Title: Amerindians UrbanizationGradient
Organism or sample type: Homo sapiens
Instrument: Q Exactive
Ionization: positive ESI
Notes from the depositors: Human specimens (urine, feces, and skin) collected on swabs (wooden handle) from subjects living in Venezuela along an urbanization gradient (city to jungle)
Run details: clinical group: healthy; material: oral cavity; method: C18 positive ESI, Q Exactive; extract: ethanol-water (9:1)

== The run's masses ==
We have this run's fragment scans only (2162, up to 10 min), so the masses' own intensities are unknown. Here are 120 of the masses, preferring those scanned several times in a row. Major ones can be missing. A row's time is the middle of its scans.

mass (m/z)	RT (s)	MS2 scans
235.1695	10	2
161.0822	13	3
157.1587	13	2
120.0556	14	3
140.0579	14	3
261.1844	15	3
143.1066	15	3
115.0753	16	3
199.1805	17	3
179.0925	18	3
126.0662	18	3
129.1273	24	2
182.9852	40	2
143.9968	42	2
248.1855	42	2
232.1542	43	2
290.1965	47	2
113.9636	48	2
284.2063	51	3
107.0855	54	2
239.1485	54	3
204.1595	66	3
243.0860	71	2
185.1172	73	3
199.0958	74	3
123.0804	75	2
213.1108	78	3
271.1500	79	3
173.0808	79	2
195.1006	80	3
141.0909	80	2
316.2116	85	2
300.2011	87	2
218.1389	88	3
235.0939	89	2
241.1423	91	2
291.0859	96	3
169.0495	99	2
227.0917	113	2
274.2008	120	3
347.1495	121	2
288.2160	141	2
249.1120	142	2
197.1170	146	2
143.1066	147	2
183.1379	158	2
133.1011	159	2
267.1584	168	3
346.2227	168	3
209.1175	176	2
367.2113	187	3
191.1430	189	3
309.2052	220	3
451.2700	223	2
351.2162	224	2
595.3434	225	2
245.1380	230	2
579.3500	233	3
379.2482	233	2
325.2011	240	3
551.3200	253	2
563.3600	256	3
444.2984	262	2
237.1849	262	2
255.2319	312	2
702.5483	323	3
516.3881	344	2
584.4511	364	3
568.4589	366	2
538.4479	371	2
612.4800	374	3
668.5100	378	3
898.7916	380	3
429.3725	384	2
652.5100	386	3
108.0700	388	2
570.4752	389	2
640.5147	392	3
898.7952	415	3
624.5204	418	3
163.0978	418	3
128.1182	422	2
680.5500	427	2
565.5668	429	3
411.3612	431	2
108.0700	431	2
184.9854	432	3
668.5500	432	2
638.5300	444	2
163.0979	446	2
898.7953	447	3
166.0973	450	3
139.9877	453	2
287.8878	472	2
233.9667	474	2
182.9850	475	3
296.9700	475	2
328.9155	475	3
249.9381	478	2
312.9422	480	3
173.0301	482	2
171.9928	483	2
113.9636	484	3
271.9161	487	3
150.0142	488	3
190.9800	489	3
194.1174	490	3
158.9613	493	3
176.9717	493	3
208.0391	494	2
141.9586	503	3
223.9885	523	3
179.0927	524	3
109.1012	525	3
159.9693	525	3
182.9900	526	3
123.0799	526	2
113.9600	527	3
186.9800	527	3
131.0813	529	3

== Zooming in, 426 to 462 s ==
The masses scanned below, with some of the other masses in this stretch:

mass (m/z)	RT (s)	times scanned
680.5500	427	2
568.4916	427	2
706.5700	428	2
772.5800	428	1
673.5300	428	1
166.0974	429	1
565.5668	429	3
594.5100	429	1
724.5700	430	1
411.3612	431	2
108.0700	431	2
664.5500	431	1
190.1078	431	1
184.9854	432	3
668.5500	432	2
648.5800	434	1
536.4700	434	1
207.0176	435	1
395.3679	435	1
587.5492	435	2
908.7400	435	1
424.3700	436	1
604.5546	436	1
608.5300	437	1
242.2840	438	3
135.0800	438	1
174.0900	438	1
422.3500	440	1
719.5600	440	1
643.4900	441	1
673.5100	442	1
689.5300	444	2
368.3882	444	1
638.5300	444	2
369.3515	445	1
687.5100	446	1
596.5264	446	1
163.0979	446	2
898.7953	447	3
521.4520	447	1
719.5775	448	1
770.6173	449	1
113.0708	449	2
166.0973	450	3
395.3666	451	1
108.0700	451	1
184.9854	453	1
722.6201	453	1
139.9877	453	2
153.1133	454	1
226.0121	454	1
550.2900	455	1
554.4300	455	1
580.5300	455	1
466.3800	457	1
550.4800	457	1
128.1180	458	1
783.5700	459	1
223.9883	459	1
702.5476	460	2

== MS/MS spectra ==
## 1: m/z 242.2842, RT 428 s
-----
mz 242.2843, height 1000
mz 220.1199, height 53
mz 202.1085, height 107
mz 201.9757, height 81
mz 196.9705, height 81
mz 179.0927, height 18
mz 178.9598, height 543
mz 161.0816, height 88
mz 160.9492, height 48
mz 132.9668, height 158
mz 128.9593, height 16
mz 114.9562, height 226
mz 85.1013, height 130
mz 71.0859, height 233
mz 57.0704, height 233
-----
Ion formula C16H36N+; adduct and structure open.

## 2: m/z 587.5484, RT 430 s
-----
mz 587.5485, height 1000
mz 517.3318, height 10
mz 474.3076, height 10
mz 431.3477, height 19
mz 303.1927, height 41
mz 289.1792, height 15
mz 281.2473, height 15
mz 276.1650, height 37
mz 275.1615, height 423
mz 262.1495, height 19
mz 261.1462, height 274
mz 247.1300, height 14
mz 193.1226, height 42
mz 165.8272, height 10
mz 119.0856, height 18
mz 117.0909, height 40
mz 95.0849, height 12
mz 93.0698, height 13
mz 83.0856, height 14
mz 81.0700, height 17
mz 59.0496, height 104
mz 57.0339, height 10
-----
Ion formula C36H72N2NaO2+; adduct and structure open. This ion alone may not settle the call.

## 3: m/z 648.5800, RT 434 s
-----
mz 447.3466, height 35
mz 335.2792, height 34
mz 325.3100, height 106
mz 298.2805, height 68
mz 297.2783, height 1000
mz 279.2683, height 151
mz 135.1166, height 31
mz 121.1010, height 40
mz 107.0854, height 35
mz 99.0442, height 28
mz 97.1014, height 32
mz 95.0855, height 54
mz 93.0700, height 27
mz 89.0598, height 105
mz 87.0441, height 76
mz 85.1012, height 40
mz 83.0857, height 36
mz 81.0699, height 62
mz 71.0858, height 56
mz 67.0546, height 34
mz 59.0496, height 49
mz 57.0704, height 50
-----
Formula candidates: C37H78NO7+, score 0.09. Fragments with one fitting formula: 95.0855 C7H11+, 89.0598 C4H9O2+, 87.0441 C4H7O2+, 81.0699 C6H9+, 71.0858 C5H11+.

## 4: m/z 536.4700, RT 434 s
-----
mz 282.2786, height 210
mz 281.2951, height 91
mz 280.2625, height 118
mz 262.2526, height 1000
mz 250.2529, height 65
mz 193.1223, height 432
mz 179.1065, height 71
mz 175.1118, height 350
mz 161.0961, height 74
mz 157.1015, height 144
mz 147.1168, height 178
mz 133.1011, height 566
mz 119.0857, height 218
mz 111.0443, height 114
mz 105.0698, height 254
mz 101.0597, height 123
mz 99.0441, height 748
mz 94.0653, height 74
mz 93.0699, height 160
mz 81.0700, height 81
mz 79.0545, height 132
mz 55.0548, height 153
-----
Best ion formula, uncertain: C33H62NO4+. This scan alone may not settle the call. Estimated probability 0.67.
Fragment ions:
  282.2786 C18H36NO+
  280.2625 C18H34NO+
  262.2526 C18H32N+
  250.2529 C17H32N+
  193.1223 C12H17O2+
  179.1065 C11H15O2+
  175.1118 C12H15O+
  161.0961 C11H13O+
  157.1015 C12H13+
  147.1168 C11H15+
  119.0857 C9H11+
  111.0443 C6H7O2+
  105.0698 C8H9+
  101.0597 C5H9O2+
  99.0441 C5H7O2+
  93.0699 C7H9+
  81.0700 C6H9+
  79.0545 C6H7+
  55.0548 C4H7+

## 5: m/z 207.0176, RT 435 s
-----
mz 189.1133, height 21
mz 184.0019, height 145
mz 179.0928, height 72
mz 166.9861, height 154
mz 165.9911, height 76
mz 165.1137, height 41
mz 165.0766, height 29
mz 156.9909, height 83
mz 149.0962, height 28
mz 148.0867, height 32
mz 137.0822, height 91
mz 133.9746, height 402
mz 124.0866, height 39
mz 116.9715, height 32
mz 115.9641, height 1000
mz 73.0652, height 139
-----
Reads as inorganic or metal-containing ion. Estimated probability 0.80.

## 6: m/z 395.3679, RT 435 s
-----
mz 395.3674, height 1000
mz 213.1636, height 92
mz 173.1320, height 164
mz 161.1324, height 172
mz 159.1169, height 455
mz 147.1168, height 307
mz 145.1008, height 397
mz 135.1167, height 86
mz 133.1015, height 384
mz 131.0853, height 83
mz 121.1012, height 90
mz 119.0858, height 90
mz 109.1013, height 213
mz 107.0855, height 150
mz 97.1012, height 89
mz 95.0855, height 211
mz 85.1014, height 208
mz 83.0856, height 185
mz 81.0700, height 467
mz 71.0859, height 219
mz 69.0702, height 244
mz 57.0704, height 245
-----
Likely formula C29H50O2 ([M+H-2H2O]+, ion C29H47+). Estimated probability 0.85. Class: Steroids and steroid derivatives.
Fragment ions:
  395.3674 precursor
  213.1636 C16H21+
  173.1320 C13H17+
  161.1324 C12H17+
  159.1169 C12H15+
  147.1168 C11H15+
  145.1008 C11H13+
  135.1167 C10H15+
  131.0853 C10H11+
  119.0858 C9H11+
  109.1013 C8H13+
  107.0855 C8H11+
  97.1012 C7H13+
  95.0855 C7H11+
  85.1014 C6H13+
  83.0856 C6H11+
  81.0700 C6H9+
  71.0859 C5H11+
  69.0702 C5H9+
  57.0704 C4H9+

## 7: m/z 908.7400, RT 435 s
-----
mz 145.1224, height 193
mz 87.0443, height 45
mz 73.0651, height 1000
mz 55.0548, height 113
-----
Fragments with one fitting formula: 145.1224 C8H17O2+, 73.0651 C4H9O+, 55.0548 C4H7+.

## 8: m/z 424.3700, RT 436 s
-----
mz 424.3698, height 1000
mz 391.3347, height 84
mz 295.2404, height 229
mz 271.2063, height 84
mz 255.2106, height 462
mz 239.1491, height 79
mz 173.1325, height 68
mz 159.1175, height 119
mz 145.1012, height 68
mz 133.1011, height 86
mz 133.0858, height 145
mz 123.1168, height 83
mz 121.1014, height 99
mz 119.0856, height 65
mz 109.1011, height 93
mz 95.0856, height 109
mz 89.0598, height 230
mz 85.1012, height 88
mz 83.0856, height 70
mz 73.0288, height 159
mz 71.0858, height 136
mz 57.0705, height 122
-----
Fragments with one fitting formula: 173.1325 C13H17+, 159.1175 C12H15+, 145.1012 C11H13+, 123.1168 C9H15+, 119.0856 C9H11+, 109.1011 C8H13+, 95.0856 C7H11+, 89.0598 C4H9O2+, 85.1012 C6H13+, 83.0856 C6H11+, 73.0288 C3H5O2+, 71.0858 C5H11+, 57.0705 C4H9+. Commonly read as 89.0598 (polyethylene glycol unit), though other structures fit.

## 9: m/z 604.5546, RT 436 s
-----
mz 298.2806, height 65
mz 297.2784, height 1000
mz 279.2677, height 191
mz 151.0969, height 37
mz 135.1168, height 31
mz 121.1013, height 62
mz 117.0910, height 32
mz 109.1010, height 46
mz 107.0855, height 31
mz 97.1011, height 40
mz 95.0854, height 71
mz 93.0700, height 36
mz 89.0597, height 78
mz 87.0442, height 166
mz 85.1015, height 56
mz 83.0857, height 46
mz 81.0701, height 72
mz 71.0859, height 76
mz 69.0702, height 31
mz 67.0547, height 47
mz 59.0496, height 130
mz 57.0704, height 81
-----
Fragments with one fitting formula: 95.0854 C7H11+, 89.0597 C4H9O2+, 87.0442 C4H7O2+, 85.1015 C6H13+, 81.0701 C6H9+, 71.0859 C5H11+, 59.0496 C3H7O+, 57.0704 C4H9+.

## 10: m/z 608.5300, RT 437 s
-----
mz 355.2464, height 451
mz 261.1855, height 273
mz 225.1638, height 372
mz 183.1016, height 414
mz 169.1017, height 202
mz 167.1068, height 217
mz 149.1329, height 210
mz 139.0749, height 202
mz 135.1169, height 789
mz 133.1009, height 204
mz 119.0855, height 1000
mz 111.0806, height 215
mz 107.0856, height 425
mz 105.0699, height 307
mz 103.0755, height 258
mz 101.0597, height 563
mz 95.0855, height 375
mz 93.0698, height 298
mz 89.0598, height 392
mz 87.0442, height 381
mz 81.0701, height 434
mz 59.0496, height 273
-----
Fragments with one fitting formula: 169.1017 C13H13+, 149.1329 C11H17+, 135.1169 C10H15+, 119.0855 C9H11+, 111.0806 C7H11O+, 107.0856 C8H11+, 105.0699 C8H9+, 103.0755 C5H11O2+, 95.0855 C7H11+, 93.0698 C7H9+, 89.0598 C4H9O2+, 87.0442 C4H7O2+, 81.0701 C6H9+, 59.0496 C3H7O+. Commonly read as 89.0598 (polyethylene glycol unit), though other structures fit.

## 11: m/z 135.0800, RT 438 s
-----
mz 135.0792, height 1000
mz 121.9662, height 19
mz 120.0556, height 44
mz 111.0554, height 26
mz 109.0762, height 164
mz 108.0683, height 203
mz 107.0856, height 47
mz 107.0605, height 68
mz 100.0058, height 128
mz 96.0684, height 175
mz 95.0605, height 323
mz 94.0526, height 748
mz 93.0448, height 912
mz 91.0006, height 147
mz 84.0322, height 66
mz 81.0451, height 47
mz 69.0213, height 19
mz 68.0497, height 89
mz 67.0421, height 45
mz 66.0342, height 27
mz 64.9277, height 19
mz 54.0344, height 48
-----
Mass differences fit HCN to 108.0683. Fragments with one fitting formula: 107.0856 C8H11+, 107.0605 C6H7N2+, 95.0605 C5H7N2+, 93.0448 C5H5N2+, 81.0451 C4H5N2+, 68.0497 C4H6N+.

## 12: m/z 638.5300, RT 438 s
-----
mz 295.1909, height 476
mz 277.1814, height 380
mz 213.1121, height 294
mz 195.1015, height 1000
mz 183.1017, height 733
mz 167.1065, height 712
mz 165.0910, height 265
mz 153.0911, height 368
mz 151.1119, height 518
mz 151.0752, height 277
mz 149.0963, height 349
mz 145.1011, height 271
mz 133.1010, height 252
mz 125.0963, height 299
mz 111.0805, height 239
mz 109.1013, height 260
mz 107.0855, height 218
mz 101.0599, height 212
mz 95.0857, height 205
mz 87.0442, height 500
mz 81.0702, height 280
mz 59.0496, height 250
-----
Fragments with one fitting formula: 151.1119 C10H15O+, 149.0963 C10H13O+, 145.1011 C11H13+, 111.0805 C7H11O+, 109.1013 C8H13+, 107.0855 C8H11+, 101.0599 C5H9O2+, 95.0857 C7H11+, 87.0442 C4H7O2+, 81.0702 C6H9+, 59.0496 C3H7O+.

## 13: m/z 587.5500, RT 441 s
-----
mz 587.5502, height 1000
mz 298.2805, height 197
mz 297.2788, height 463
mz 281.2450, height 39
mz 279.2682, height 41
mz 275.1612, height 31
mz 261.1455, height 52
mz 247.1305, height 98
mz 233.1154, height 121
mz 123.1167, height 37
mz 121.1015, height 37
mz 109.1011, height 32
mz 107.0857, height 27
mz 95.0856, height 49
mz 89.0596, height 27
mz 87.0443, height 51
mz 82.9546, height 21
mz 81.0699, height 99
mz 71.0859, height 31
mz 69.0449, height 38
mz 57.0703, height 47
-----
Tentatively N-[2-(hexadecanoylamino)ethyl]octadecanamide, CCCCCCCCCCCCCCCCCC(=O)NCCNC(=O)CCCCCCCCCCCCCCC or a related isomer (C36H72N2O2, [M+Na]+). This ion alone may not settle the call. Estimated probability 0.50.
Fragment ions:
  587.5502 precursor
  297.2788 C19H37O2+
  281.2450 C16H34NaO2+
  279.2682 C19H35O+
  123.1167 C9H15+
  109.1011 C8H13+
  107.0857 C8H11+
  95.0856 C7H11+
  87.0443 C4H7O2+
  81.0699 C6H9+
  71.0859 C5H11+
  69.0449 C3H5N2+
  57.0703 C4H9+

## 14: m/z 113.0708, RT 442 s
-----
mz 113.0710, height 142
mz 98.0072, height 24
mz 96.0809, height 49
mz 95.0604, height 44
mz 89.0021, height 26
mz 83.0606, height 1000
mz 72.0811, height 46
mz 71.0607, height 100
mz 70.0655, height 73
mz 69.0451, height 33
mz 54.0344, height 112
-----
Likely formula C5H8N2O ([M+H]+, ion C5H9N2O+). Estimated probability 0.77.
Fragment ions:
  113.0710 precursor
  95.0604 C5H7N2+ (loss of H2O)
  83.0606 C4H7N2+ (loss of CH2O)
  71.0607 C3H7N2+ (loss of C2H2O)
  70.0655 C4H8N+ (loss of HNCO)
  54.0344 C3H4N+ (loss of C2H5NO)

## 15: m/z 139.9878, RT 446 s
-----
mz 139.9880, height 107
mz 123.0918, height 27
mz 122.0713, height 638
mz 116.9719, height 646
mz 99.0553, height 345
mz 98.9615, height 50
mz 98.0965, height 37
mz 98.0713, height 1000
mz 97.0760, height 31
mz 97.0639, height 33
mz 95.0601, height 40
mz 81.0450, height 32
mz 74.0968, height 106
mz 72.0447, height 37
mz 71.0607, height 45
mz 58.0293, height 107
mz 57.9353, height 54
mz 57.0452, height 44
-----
Reads as inorganic or metal-containing ion. This scan alone may not settle the call. Estimated probability 0.78.

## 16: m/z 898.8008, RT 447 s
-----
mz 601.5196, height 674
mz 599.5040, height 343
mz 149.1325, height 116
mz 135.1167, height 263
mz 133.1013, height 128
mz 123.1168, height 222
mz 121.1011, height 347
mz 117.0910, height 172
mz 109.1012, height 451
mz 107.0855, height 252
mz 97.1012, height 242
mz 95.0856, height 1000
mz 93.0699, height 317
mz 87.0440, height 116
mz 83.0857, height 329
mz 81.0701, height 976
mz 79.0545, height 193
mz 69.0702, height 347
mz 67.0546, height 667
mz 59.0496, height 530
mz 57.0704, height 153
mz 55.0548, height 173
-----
Fragments with one fitting formula: 149.1325 C11H17+, 135.1167 C10H15+, 123.1168 C9H15+, 109.1012 C8H13+, 107.0855 C8H11+, 97.1012 C7H13+, 95.0856 C7H11+, 93.0699 C7H9+, 87.0440 C4H7O2+, 83.0857 C6H11+, 81.0701 C6H9+, 79.0545 C6H7+, 69.0702 C5H9+, 67.0546 C5H7+, 59.0496 C3H7O+, 57.0704 C4H9+, 55.0548 C4H7+.

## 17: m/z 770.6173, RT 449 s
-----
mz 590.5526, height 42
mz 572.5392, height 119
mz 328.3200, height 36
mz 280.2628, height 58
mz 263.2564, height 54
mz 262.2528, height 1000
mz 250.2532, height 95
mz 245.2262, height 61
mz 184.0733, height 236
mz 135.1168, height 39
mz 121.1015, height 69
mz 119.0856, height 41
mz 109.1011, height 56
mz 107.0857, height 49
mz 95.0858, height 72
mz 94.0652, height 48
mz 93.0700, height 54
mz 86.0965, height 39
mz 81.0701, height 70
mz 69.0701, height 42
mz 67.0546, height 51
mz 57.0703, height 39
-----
Likely formula C44H83NO9 ([M+H]+, ion C44H84NO9+). Estimated probability 0.87.
Fragment ions:
  590.5526 C38H72NO3+
  572.5392 C38H70NO2+
  280.2628 C18H34NO+
  262.2528 C18H32N+
  250.2532 C17H32N+
  245.2262 C18H29+
  119.0856 C9H11+
  109.1011 C8H13+
  107.0857 C8H11+
  95.0858 C7H11+
  94.0652 C6H8N+
  93.0700 C7H9+
  81.0701 C6H9+
  69.0701 C5H9+
  67.0546 C5H7+

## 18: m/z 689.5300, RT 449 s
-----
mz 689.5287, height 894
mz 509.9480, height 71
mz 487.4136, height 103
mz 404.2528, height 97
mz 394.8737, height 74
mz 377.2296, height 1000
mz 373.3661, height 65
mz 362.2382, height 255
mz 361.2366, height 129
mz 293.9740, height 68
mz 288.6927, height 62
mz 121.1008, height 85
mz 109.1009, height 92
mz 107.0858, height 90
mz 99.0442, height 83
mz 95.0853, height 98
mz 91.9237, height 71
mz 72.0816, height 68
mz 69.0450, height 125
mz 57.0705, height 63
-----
Best ion formula, uncertain: C38H75NO7P+. What was isolated is the M+1 isotope of that ion.

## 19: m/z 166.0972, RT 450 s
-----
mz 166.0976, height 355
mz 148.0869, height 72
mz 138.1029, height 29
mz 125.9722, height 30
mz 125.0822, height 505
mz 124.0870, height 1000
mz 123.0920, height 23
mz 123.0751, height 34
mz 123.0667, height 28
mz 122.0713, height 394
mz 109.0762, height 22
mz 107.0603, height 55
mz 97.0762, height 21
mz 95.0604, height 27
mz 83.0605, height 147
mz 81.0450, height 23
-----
Likely formula C8H11N3O ([M+H]+, ion C8H12N3O+). Estimated probability 0.88.
Fragment ions:
  166.0976 precursor
  148.0869 C8H10N3+ (loss of H2O)
  124.0870 C6H10N3+ (loss of C2H2O)
  122.0713 C6H8N3+ (loss of C2H4O)
  107.0603 C6H7N2+ (loss of C2H5NO)
  83.0605 C4H7N2+ (loss of C4H5NO)
Candidates for C8H11N3O [M+H]+, with the chance of each:
  N-[(2-methylpyrimidin-4-yl)methyl]acetamide, CC(=O)NCc1ccnc(C)n1: 0.05
  CC(=O)Cc1cnc(C)nc1N (in silico): 0.05
  Cc1ncc(CCC=O)c(N)n1 (in silico): 0.03
  none of these: 0.87

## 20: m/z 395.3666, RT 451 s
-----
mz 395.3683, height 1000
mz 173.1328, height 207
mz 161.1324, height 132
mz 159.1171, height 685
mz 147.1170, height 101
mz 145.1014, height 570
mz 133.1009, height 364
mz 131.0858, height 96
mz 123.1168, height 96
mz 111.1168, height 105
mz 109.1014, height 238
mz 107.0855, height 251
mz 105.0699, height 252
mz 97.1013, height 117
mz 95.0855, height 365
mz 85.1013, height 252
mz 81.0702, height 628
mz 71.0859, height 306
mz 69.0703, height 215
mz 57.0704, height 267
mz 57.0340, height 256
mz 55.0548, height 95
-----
Likely formula C29H50O2 ([M+H-2H2O]+, ion C29H47+). Estimated probability 0.85. Class: Steroids and steroid derivatives.
Fragment ions:
  395.3683 precursor
  173.1328 C13H17+
  161.1324 C12H17+
  159.1171 C12H15+
  147.1170 C11H15+
  145.1014 C11H13+
  131.0858 C10H11+
  123.1168 C9H15+
  111.1168 C8H15+
  109.1014 C8H13+
  107.0855 C8H11+
  105.0699 C8H9+
  97.1013 C7H13+
  95.0855 C7H11+
  85.1013 C6H13+
  81.0702 C6H9+
  71.0859 C5H11+
  69.0703 C5H9+
  57.0704 C4H9+
  55.0548 C4H7+

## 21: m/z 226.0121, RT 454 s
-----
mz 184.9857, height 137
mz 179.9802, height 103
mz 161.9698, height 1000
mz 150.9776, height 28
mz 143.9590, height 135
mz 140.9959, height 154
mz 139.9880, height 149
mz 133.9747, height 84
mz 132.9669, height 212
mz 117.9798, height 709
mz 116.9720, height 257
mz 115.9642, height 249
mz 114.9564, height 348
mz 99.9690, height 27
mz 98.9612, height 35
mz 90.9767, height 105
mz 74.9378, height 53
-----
Reads as inorganic or metal-containing ion. Estimated probability 0.80.

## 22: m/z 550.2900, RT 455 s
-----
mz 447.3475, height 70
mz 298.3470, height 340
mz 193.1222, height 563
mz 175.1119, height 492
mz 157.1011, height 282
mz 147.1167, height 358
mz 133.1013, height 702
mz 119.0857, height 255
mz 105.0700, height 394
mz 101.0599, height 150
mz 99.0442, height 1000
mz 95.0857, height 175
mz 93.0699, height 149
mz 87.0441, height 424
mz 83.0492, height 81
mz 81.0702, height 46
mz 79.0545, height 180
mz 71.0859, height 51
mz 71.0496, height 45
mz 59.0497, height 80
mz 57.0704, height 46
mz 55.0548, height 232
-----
Formula candidates: C27H46NNaO7P+, score 0.08. Fragments with one fitting formula: 157.1011 C12H13+, 147.1167 C11H15+, 119.0857 C9H11+, 105.0700 C8H9+, 101.0599 C5H9O2+, 99.0442 C5H7O2+, 95.0857 C7H11+, 93.0699 C7H9+, 87.0441 C4H7O2+, 83.0492 C5H7O+, 79.0545 C6H7+, 71.0859 C5H11+, 59.0497 C3H7O+, 55.0548 C4H7+.

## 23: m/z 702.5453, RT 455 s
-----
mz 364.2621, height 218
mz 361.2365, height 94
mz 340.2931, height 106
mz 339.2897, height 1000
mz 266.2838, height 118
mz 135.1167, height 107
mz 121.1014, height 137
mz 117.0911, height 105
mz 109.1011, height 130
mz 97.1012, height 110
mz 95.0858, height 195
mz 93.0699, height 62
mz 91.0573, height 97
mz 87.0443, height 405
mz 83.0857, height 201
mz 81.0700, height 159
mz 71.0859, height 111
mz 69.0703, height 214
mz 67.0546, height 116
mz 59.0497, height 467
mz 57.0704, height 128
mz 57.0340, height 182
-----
Likely the lipid PE O-34:2 (C39H76NO7P, [M+H]+). Estimated probability 0.87.
Fragment ions:
  361.2365 C22H33O4+
  339.2897 C21H39O3+
  266.2838 C18H36N+
  135.1167 C10H15+
  117.0911 C6H13O2+
  109.1011 C8H13+
  97.1012 C7H13+
  95.0858 C7H11+
  93.0699 C7H9+
  87.0443 C4H7O2+
  83.0857 C6H11+
  81.0700 C6H9+
  71.0859 C5H11+
  69.0703 C5H9+
  67.0546 C5H7+
  59.0497 C3H7O+
  57.0704 C4H9+
  57.0340 C3H5O+

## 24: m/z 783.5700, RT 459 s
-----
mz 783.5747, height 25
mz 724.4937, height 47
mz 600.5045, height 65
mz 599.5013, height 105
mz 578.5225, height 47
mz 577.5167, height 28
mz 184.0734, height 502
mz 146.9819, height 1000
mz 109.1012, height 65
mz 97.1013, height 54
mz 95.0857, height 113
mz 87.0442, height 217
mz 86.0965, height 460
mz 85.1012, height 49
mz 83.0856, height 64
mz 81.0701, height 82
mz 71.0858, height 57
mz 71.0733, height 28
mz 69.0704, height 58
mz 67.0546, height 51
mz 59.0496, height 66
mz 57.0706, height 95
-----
Fragments with one fitting formula: 109.1012 C8H13+, 97.1013 C7H13+, 95.0857 C7H11+, 87.0442 C4H7O2+, 86.0965 C5H12N+, 83.0856 C6H11+, 81.0701 C6H9+, 71.0858 C5H11+, 69.0704 C5H9+, 67.0546 C5H7+, 59.0496 C3H7O+, 57.0706 C4H9+.

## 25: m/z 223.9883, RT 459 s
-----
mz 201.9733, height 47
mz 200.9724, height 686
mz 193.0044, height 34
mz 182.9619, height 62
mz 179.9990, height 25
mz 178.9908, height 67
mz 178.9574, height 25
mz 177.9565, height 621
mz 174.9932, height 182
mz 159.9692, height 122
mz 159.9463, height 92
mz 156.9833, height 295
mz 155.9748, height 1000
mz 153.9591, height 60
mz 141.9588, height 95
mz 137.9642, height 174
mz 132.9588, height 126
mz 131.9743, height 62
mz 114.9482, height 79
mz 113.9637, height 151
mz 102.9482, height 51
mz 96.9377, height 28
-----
Reads as inorganic or metal-containing ion. Estimated probability 0.80.

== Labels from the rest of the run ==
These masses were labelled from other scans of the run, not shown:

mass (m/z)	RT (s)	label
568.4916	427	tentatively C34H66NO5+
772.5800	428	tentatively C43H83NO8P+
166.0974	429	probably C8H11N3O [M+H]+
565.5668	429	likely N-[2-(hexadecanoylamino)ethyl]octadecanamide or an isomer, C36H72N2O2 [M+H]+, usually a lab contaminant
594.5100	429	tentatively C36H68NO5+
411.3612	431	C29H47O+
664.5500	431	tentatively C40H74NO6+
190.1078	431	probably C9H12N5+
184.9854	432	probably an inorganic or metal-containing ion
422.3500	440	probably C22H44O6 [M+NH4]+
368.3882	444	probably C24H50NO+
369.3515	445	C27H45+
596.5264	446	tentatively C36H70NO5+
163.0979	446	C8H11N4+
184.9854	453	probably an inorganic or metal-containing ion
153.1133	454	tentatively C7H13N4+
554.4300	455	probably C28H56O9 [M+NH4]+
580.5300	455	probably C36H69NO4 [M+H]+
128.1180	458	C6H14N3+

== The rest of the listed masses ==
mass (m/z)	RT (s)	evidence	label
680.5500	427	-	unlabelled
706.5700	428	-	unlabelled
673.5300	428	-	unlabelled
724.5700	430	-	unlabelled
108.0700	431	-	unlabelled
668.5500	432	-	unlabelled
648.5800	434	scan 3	unlabelled
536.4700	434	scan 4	tentatively C33H62NO4+
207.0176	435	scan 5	probably an inorganic or metal-containing ion
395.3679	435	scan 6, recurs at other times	probably C29H50O2 [M+H-2H2O]+ (perhaps background, or a peak's tail)
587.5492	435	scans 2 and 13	tentatively N-[2-(hexadecanoylamino)ethyl]octadecanamide or an isomer, C36H72N2O2 [M+Na]+, usually a lab contaminant
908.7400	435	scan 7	unlabelled
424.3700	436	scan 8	unlabelled
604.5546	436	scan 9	unlabelled
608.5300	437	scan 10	unlabelled
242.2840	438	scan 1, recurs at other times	probably C16H36N+ (perhaps background, or a peak's tail)
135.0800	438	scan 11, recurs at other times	unlabelled (perhaps background, or a peak's tail)
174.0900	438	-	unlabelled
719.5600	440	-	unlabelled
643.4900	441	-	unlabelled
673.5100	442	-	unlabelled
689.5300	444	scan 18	perhaps an isotope peak of C38H75NO7P+
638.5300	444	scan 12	unlabelled
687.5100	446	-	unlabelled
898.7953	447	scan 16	unlabelled
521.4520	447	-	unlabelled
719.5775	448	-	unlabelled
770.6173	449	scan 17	probably C44H83NO9 [M+H]+
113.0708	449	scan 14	probably C5H8N2O [M+H]+
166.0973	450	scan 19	probably C8H11N3O [M+H]+
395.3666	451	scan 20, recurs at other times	probably C29H50O2 [M+H-2H2O]+ (perhaps background, or a peak's tail)
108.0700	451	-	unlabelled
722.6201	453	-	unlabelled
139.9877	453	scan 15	probably an inorganic or metal-containing ion
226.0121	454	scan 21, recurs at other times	probably an inorganic or metal-containing ion (perhaps background, or a peak's tail)
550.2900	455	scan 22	unlabelled
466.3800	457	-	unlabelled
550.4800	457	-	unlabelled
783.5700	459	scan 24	unlabelled
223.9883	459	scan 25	probably an inorganic or metal-containing ion
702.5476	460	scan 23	likely PE O-34:2, C39H76NO7P [M+H]+